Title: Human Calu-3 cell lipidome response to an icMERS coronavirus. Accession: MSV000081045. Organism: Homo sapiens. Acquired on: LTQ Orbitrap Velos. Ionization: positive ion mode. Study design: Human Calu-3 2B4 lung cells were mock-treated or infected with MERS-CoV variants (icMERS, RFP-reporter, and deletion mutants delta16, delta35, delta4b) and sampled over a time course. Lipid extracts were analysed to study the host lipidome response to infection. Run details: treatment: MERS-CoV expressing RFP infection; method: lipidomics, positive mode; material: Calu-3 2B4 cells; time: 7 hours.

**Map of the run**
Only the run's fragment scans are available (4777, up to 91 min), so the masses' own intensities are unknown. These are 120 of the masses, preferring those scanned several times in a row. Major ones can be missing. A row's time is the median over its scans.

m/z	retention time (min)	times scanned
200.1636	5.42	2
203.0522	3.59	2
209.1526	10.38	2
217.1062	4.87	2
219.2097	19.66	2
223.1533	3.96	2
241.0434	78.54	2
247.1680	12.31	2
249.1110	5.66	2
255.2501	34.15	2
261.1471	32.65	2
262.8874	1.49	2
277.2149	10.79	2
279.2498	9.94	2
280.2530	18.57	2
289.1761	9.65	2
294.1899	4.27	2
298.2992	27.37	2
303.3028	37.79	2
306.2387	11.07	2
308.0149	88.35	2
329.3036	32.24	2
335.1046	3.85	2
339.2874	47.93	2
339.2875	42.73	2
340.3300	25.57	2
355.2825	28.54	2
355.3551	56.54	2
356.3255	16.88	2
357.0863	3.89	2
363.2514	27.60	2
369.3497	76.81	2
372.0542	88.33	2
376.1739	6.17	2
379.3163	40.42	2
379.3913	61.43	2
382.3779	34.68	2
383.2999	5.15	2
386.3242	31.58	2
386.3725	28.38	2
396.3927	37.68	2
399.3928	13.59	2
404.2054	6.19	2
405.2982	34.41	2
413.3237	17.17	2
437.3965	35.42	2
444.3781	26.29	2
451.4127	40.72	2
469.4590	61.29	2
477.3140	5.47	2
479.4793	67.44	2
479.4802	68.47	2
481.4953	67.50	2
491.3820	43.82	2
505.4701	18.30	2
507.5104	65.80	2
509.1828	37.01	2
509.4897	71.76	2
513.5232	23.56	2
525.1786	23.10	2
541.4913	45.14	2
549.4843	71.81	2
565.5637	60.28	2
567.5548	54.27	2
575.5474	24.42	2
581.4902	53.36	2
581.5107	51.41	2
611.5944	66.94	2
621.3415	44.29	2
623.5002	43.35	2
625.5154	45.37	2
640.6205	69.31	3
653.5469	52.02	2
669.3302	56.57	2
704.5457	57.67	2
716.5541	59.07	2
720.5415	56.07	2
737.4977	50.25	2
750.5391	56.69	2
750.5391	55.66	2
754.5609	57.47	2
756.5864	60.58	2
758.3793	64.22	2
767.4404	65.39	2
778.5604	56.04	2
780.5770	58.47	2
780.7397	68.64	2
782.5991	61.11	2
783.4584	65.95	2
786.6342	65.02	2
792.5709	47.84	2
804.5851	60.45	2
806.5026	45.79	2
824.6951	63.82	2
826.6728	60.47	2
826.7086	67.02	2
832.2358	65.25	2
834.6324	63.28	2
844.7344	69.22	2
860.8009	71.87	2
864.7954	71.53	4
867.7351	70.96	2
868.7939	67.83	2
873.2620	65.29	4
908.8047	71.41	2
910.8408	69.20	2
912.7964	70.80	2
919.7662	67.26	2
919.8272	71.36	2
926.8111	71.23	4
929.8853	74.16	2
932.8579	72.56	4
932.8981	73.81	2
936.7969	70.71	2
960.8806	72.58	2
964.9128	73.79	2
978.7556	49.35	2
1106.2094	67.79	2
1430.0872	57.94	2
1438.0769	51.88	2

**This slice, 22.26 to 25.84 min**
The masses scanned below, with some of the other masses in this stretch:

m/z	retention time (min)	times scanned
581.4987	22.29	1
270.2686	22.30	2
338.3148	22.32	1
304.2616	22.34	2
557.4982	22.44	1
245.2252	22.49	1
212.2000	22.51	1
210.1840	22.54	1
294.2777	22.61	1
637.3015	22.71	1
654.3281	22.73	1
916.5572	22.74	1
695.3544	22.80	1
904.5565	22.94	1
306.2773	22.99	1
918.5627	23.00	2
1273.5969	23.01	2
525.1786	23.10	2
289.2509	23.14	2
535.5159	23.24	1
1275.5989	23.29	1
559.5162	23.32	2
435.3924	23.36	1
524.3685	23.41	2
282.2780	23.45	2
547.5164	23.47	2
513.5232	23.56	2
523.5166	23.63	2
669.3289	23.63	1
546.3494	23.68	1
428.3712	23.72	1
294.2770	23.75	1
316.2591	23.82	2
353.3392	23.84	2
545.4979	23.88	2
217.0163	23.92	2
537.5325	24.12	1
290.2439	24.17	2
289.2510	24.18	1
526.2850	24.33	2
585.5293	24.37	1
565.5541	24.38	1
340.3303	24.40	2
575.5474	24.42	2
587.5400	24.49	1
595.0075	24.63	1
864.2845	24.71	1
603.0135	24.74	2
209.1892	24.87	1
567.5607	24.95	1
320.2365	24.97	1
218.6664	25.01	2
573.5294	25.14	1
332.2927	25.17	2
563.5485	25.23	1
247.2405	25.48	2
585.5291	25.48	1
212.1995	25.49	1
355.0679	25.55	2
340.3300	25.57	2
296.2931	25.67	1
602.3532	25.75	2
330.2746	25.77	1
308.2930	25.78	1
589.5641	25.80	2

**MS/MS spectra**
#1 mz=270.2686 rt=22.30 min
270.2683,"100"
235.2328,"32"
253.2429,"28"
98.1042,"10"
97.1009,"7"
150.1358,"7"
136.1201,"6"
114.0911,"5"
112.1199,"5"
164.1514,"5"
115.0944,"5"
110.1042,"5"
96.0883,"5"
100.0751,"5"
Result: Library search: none. Formula: undetermined. Losses from the precursor: NH3 to 253.2429, H2O + NH3 to 235.2328.

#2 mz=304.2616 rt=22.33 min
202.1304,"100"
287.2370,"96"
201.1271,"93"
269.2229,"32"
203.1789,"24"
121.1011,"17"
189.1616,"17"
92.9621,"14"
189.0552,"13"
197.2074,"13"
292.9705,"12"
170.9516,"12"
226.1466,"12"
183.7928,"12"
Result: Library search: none. Formula: undetermined. Losses from the precursor: NH3 to 287.2370. Low-mass fragments fit 121.1011 C9H13+.

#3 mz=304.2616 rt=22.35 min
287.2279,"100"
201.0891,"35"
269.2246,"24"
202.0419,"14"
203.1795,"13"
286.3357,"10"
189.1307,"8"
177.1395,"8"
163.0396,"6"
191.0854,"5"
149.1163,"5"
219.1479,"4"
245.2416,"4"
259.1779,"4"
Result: Tentative composition C20H34NO+.

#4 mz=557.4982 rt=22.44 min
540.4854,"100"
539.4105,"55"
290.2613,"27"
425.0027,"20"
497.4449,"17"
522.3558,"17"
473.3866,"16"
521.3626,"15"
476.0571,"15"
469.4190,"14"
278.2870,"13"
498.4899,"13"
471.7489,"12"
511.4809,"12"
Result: Tentative composition C34H66N2NaO2+. This ion alone may not settle the call. Much of the strong signal is not assigned to this ion.

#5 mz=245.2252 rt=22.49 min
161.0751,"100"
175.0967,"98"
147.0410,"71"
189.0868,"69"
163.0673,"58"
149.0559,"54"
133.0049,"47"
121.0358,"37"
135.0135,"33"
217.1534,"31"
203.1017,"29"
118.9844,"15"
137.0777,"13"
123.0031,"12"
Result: Composition C18H29+; not identified further. This ion alone may not settle the call. Much of the strong signal is not assigned to this ion.

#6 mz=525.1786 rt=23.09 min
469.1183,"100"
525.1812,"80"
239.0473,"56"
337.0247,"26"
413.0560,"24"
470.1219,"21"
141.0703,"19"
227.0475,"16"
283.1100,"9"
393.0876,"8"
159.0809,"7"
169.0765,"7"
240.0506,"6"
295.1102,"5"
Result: Ion C25H35O8P2+, likely [M+H]+ of C25H34O8P2; structure open.
Ranked candidates for C25H34O8P2 [M+H]+:
- CC(C)(C)c1ccc(OP2(=O)OCC3(CO2)COP(=O)(Oc2ccc(C(C)(C)C)cc2)OC3)cc1 (in silico) (0.12)
- CC(C)(C)c1ccccc1OP1(=O)OCC2(CO1)COP(=O)(Oc1ccccc1C(C)(C)C)OC2 (in silico) (0.05)
- none of these (0.83)
Peak formulas, by exact mass:
- 525.1812 C25H35O8P2+ (precursor)
- 469.1183 C21H27O8P2+
- 413.0560 C17H19O8P2+
- 393.0876 C22H18O5P+
- 295.1102 C22H15O+
- 283.1100 C14H20O4P+
- 239.0473 C11H12O4P+
- 227.0475 C10H12O4P+
- 159.0809 C11H11O+
- 141.0703 C11H9+

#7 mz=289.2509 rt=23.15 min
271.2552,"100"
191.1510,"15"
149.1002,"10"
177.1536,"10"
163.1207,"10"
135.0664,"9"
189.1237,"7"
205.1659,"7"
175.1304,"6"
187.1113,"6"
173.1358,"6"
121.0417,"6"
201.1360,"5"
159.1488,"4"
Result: Composition C20H33O+; not identified further. A better scan would help confirm this. Much of the strong signal is not assigned to this ion.

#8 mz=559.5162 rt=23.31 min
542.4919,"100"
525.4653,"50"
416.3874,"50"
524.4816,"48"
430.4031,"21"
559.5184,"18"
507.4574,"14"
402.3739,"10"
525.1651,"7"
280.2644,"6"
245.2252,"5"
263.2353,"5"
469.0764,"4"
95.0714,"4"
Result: Tentative composition C36H67N2O2+.
Peak formulas, by exact mass:
- 559.5184 C36H67N2O2+ (precursor)
- 542.4919 C36H64NO2+
- 524.4816 C36H62NO+
- 430.4031 C29H52NO+
- 416.3874 C28H50NO+
- 402.3739 C27H48NO+
- 245.2252 C18H29+

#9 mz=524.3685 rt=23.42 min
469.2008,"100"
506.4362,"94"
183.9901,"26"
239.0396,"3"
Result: Tentative composition C26H55NO7P+. Much of the strong signal is not assigned to this ion.

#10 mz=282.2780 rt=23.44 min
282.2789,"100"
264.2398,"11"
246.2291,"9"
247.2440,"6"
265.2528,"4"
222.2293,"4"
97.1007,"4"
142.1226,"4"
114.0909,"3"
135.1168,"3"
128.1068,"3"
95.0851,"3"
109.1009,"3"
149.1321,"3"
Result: Composition C18H36NO+; not identified further.
Peak formulas, by exact mass:
- 282.2789 C18H36NO+ (precursor)
- 265.2528 C18H33O+
- 149.1321 C11H17+
- 142.1226 C8H16NO+
- 135.1168 C10H15+
- 128.1068 C7H14NO+
- 114.0909 C6H12NO+
- 109.1009 C8H13+
- 97.1007 C7H13+
- 95.0851 C7H11+

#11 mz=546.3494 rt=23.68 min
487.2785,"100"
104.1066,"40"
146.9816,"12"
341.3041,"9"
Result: [M+Na]+ of LPC 18:0, C26H54NO7P; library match, given at the level the spectrum supports. Branching and the place of the chain on the backbone are not determined. Belongs to lysophosphatidylcholine.
Peak formulas, by exact mass:
- 487.2785 C23H45NaO7P+
- 341.3041 C21H41O3+
- 146.9816 C2H5NaO4P+
- 104.1066 C5H14NO+

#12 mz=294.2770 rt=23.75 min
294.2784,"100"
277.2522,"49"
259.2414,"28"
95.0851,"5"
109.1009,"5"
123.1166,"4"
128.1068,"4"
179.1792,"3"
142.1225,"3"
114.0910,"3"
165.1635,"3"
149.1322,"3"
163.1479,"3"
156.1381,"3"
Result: Composition C19H36NO+; not identified further.
Peak formulas, by exact mass:
- 294.2784 C19H36NO+ (precursor)
- 277.2522 C19H33O+
- 259.2414 C19H31+
- 179.1792 C13H23+
- 165.1635 C12H21+
- 163.1479 C12H19+
- 156.1381 C9H18NO+
- 149.1322 C11H17+
- 142.1225 C8H16NO+
- 128.1068 C7H14NO+
- 123.1166 C9H15+
- 114.0910 C6H12NO+
- 109.1009 C8H13+
- 95.0851 C7H11+

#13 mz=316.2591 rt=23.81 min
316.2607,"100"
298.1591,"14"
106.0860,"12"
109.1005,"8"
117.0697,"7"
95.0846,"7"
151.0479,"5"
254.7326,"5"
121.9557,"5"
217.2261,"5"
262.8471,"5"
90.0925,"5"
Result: Composition C19H35NNaO+; not identified further. This ion alone may not settle the call.

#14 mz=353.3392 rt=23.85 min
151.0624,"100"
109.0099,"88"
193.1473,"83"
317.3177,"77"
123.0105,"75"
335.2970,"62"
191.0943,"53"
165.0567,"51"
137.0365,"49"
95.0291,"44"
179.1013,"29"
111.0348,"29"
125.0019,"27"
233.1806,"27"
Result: Composition C23H45O2+; not identified further. A better scan would help confirm this. Much of the strong signal is not assigned to this ion.

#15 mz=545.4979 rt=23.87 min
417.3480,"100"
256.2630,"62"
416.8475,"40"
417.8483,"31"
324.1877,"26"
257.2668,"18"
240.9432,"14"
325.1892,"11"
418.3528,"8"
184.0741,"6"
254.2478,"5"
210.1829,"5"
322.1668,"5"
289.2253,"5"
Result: Tentative composition C33H66N2NaO2+. This ion alone may not settle the call.

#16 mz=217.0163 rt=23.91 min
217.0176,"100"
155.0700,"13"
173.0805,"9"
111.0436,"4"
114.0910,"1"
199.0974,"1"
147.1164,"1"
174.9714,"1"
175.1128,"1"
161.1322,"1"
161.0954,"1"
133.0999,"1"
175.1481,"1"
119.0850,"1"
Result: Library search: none. Formula: undetermined. Low-mass fragments fit 111.0436 C6H7O2+.

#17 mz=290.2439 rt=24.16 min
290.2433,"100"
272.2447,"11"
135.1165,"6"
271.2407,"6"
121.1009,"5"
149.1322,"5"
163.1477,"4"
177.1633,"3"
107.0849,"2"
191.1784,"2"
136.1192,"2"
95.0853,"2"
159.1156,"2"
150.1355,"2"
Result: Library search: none. Formula: undetermined. Low-mass fragments fit 95.0853 C7H11+.

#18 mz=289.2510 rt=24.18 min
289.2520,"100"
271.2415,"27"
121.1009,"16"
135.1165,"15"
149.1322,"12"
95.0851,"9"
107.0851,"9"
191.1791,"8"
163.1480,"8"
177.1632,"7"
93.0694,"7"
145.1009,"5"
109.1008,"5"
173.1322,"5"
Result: Composition C20H33O+; not identified further. Likely class: Prenol lipids.
Peak formulas, by exact mass:
- 289.2520 C20H33O+ (precursor)
- 271.2415 C20H31+
- 191.1791 C14H23+
- 177.1632 C13H21+
- 173.1322 C13H17+
- 163.1480 C12H19+
- 149.1322 C11H17+
- 145.1009 C11H13+
- 135.1165 C10H15+
- 121.1009 C9H13+
- 109.1008 C8H13+
- 107.0851 C8H11+
- 95.0851 C7H11+
- 93.0694 C7H9+

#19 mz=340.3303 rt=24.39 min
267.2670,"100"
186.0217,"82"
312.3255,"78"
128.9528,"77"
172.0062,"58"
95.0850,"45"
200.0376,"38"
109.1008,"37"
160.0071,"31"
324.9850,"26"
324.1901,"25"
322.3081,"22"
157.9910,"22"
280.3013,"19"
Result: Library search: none. Formula: undetermined. Low-mass fragments fit 109.1008 C8H13+, 95.0850 C7H11+.

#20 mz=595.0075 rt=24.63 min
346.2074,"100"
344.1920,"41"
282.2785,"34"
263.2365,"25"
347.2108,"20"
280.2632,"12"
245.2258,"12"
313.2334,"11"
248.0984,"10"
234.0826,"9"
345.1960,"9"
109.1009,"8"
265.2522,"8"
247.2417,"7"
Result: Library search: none. Formula: undetermined. Low-mass fragments fit 109.1009 C8H13+.

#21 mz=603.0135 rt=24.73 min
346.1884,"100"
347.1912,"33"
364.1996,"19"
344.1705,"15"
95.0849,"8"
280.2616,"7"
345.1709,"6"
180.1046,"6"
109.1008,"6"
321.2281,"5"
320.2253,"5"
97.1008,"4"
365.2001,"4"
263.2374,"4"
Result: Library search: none. Formula: undetermined. Low-mass fragments fit 109.1008 C8H13+, 95.0849 C7H11+.

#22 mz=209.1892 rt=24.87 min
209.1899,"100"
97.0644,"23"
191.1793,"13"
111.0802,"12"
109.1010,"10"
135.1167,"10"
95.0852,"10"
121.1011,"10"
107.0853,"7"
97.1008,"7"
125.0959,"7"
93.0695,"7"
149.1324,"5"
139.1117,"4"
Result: Ion C14H25O+, likely [M+H]+ of C14H24O; structure open.
Peak formulas, by exact mass:
- 209.1899 C14H25O+ (precursor)
- 191.1793 C14H23+
- 149.1324 C11H17+
- 139.1117 C9H15O+
- 135.1167 C10H15+
- 125.0959 C8H13O+
- 121.1011 C9H13+
- 111.0802 C7H11O+
- 109.1010 C8H13+
- 107.0853 C8H11+
- 97.1008 C7H13+
- 97.0644 C6H9O+
- 95.0852 C7H11+
- 93.0695 C7H9+

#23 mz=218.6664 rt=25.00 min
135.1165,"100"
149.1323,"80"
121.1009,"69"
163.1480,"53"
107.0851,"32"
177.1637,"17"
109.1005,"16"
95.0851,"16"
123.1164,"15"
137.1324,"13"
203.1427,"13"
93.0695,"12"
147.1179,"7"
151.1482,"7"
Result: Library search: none. Formula: undetermined.

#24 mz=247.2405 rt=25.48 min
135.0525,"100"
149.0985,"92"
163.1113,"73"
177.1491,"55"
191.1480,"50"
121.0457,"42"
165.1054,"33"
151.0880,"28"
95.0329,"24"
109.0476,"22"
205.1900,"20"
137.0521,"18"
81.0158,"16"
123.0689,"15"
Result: Composition C18H31+; not identified further. A better scan would help confirm this. Much of the strong signal is not assigned to this ion.

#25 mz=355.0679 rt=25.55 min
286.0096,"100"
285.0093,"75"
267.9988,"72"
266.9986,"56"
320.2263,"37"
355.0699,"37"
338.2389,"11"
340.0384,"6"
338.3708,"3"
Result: Likely siloxane background ion.

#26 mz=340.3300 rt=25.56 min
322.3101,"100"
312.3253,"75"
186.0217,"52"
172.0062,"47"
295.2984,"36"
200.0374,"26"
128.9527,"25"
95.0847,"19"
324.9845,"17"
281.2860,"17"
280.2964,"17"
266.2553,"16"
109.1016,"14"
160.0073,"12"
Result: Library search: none. Formula: undetermined. Low-mass fragments fit 109.1016 C8H13+.

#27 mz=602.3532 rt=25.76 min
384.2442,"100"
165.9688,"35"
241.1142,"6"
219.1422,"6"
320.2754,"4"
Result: Likely Cn1c(=O)n(Cc2cc(C(C)(C)C)c(O)c(C(C)(C)C)c2)c(=O)n(Cc2cc(C(C)(C)C)c(O)c(C(C)(C)C)c2)c1=O (C34H49N3O5, [M+Na]+). Likely class: Benzene and substituted derivatives. A better scan would help confirm this.
Ranked candidates for C34H49N3O5 [M+Na]+:
- Cn1c(=O)n(Cc2cc(C(C)(C)C)c(O)c(C(C)(C)C)c2)c(=O)n(Cc2cc(C(C)(C)C)c(O)c(C(C)(C)C)c2)c1=O (0.73)
- none of these (0.27)

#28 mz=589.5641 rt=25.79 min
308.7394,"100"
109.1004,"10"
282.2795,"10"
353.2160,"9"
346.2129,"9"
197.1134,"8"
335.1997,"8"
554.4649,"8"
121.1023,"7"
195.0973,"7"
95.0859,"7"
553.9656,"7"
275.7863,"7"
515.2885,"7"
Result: Tentative composition C38H73N2O2+. A better scan would help confirm this. Much of the strong signal is not assigned to this ion.

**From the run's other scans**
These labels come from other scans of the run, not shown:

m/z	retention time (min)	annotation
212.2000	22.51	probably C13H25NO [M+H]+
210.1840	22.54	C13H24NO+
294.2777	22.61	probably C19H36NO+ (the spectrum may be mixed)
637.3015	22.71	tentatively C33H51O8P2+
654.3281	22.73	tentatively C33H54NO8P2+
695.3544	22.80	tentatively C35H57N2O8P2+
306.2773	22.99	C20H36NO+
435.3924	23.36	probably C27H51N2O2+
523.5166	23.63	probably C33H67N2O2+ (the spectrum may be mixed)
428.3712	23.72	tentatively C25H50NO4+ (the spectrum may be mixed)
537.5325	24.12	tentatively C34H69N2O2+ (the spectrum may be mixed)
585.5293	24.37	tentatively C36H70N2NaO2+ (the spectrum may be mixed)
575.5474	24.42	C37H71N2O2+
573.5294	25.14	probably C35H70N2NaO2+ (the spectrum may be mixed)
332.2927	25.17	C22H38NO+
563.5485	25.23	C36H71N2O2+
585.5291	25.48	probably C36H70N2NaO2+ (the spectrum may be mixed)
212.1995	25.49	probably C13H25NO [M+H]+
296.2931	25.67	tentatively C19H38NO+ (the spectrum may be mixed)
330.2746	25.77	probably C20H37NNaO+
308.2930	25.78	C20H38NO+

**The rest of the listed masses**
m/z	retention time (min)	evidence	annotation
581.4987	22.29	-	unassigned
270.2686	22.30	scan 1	unassigned
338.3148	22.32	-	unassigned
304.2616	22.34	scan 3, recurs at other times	tentatively C20H34NO+ (perhaps background, or a peak's tail)
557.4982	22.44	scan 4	tentatively C34H66N2NaO2+ (the spectrum may be mixed)
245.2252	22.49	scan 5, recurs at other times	probably C18H29+ (the spectrum may be mixed) (perhaps background, or a peak's tail)
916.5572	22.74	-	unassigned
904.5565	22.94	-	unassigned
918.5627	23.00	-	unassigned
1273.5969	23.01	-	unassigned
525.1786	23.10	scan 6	probably C25H34O8P2 [M+H]+
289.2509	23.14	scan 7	probably C20H33O+ (the spectrum may be mixed)
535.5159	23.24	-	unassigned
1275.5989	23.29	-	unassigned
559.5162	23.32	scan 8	tentatively C36H67N2O2+
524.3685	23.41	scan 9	tentatively C26H55NO7P+ (the spectrum may be mixed)
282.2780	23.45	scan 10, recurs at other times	C18H36NO+ (perhaps background, or a peak's tail)
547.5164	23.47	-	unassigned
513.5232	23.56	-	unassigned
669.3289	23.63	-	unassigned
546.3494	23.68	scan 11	putatively LPC 18:0, C26H54NO7P [M+Na]+
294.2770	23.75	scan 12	C19H36NO+
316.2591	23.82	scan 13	probably C19H35NNaO+
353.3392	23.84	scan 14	probably C23H45O2+ (the spectrum may be mixed)
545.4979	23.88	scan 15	tentatively C33H66N2NaO2+
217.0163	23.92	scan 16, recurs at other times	unassigned (perhaps background, or a peak's tail)
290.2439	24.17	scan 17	unassigned
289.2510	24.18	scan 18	C20H33O+
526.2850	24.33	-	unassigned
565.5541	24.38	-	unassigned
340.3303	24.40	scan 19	unassigned
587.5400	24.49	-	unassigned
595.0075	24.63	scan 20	unassigned
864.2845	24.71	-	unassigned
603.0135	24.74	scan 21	unassigned
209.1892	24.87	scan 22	probably C14H24O [M+H]+
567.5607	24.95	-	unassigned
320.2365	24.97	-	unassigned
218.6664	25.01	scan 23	unassigned
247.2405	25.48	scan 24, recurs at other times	probably C18H31+ (the spectrum may be mixed) (perhaps background, or a peak's tail)
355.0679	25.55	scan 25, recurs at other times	probably a siloxane background ion (perhaps background, or a peak's tail)
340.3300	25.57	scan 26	unassigned
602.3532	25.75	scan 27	likely Cn1c(=O)n(Cc2cc(C(C)(C)C)c(O)c(C(C)(C)C)c2)c(=O)n(Cc2cc(C(C)(C)C)c(O)c(C(C)(C)C)c2)c1=O, C34H49N3O5 [M+Na]+, usually a lab contaminant
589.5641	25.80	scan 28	tentatively C38H73N2O2+ (the spectrum may be mixed)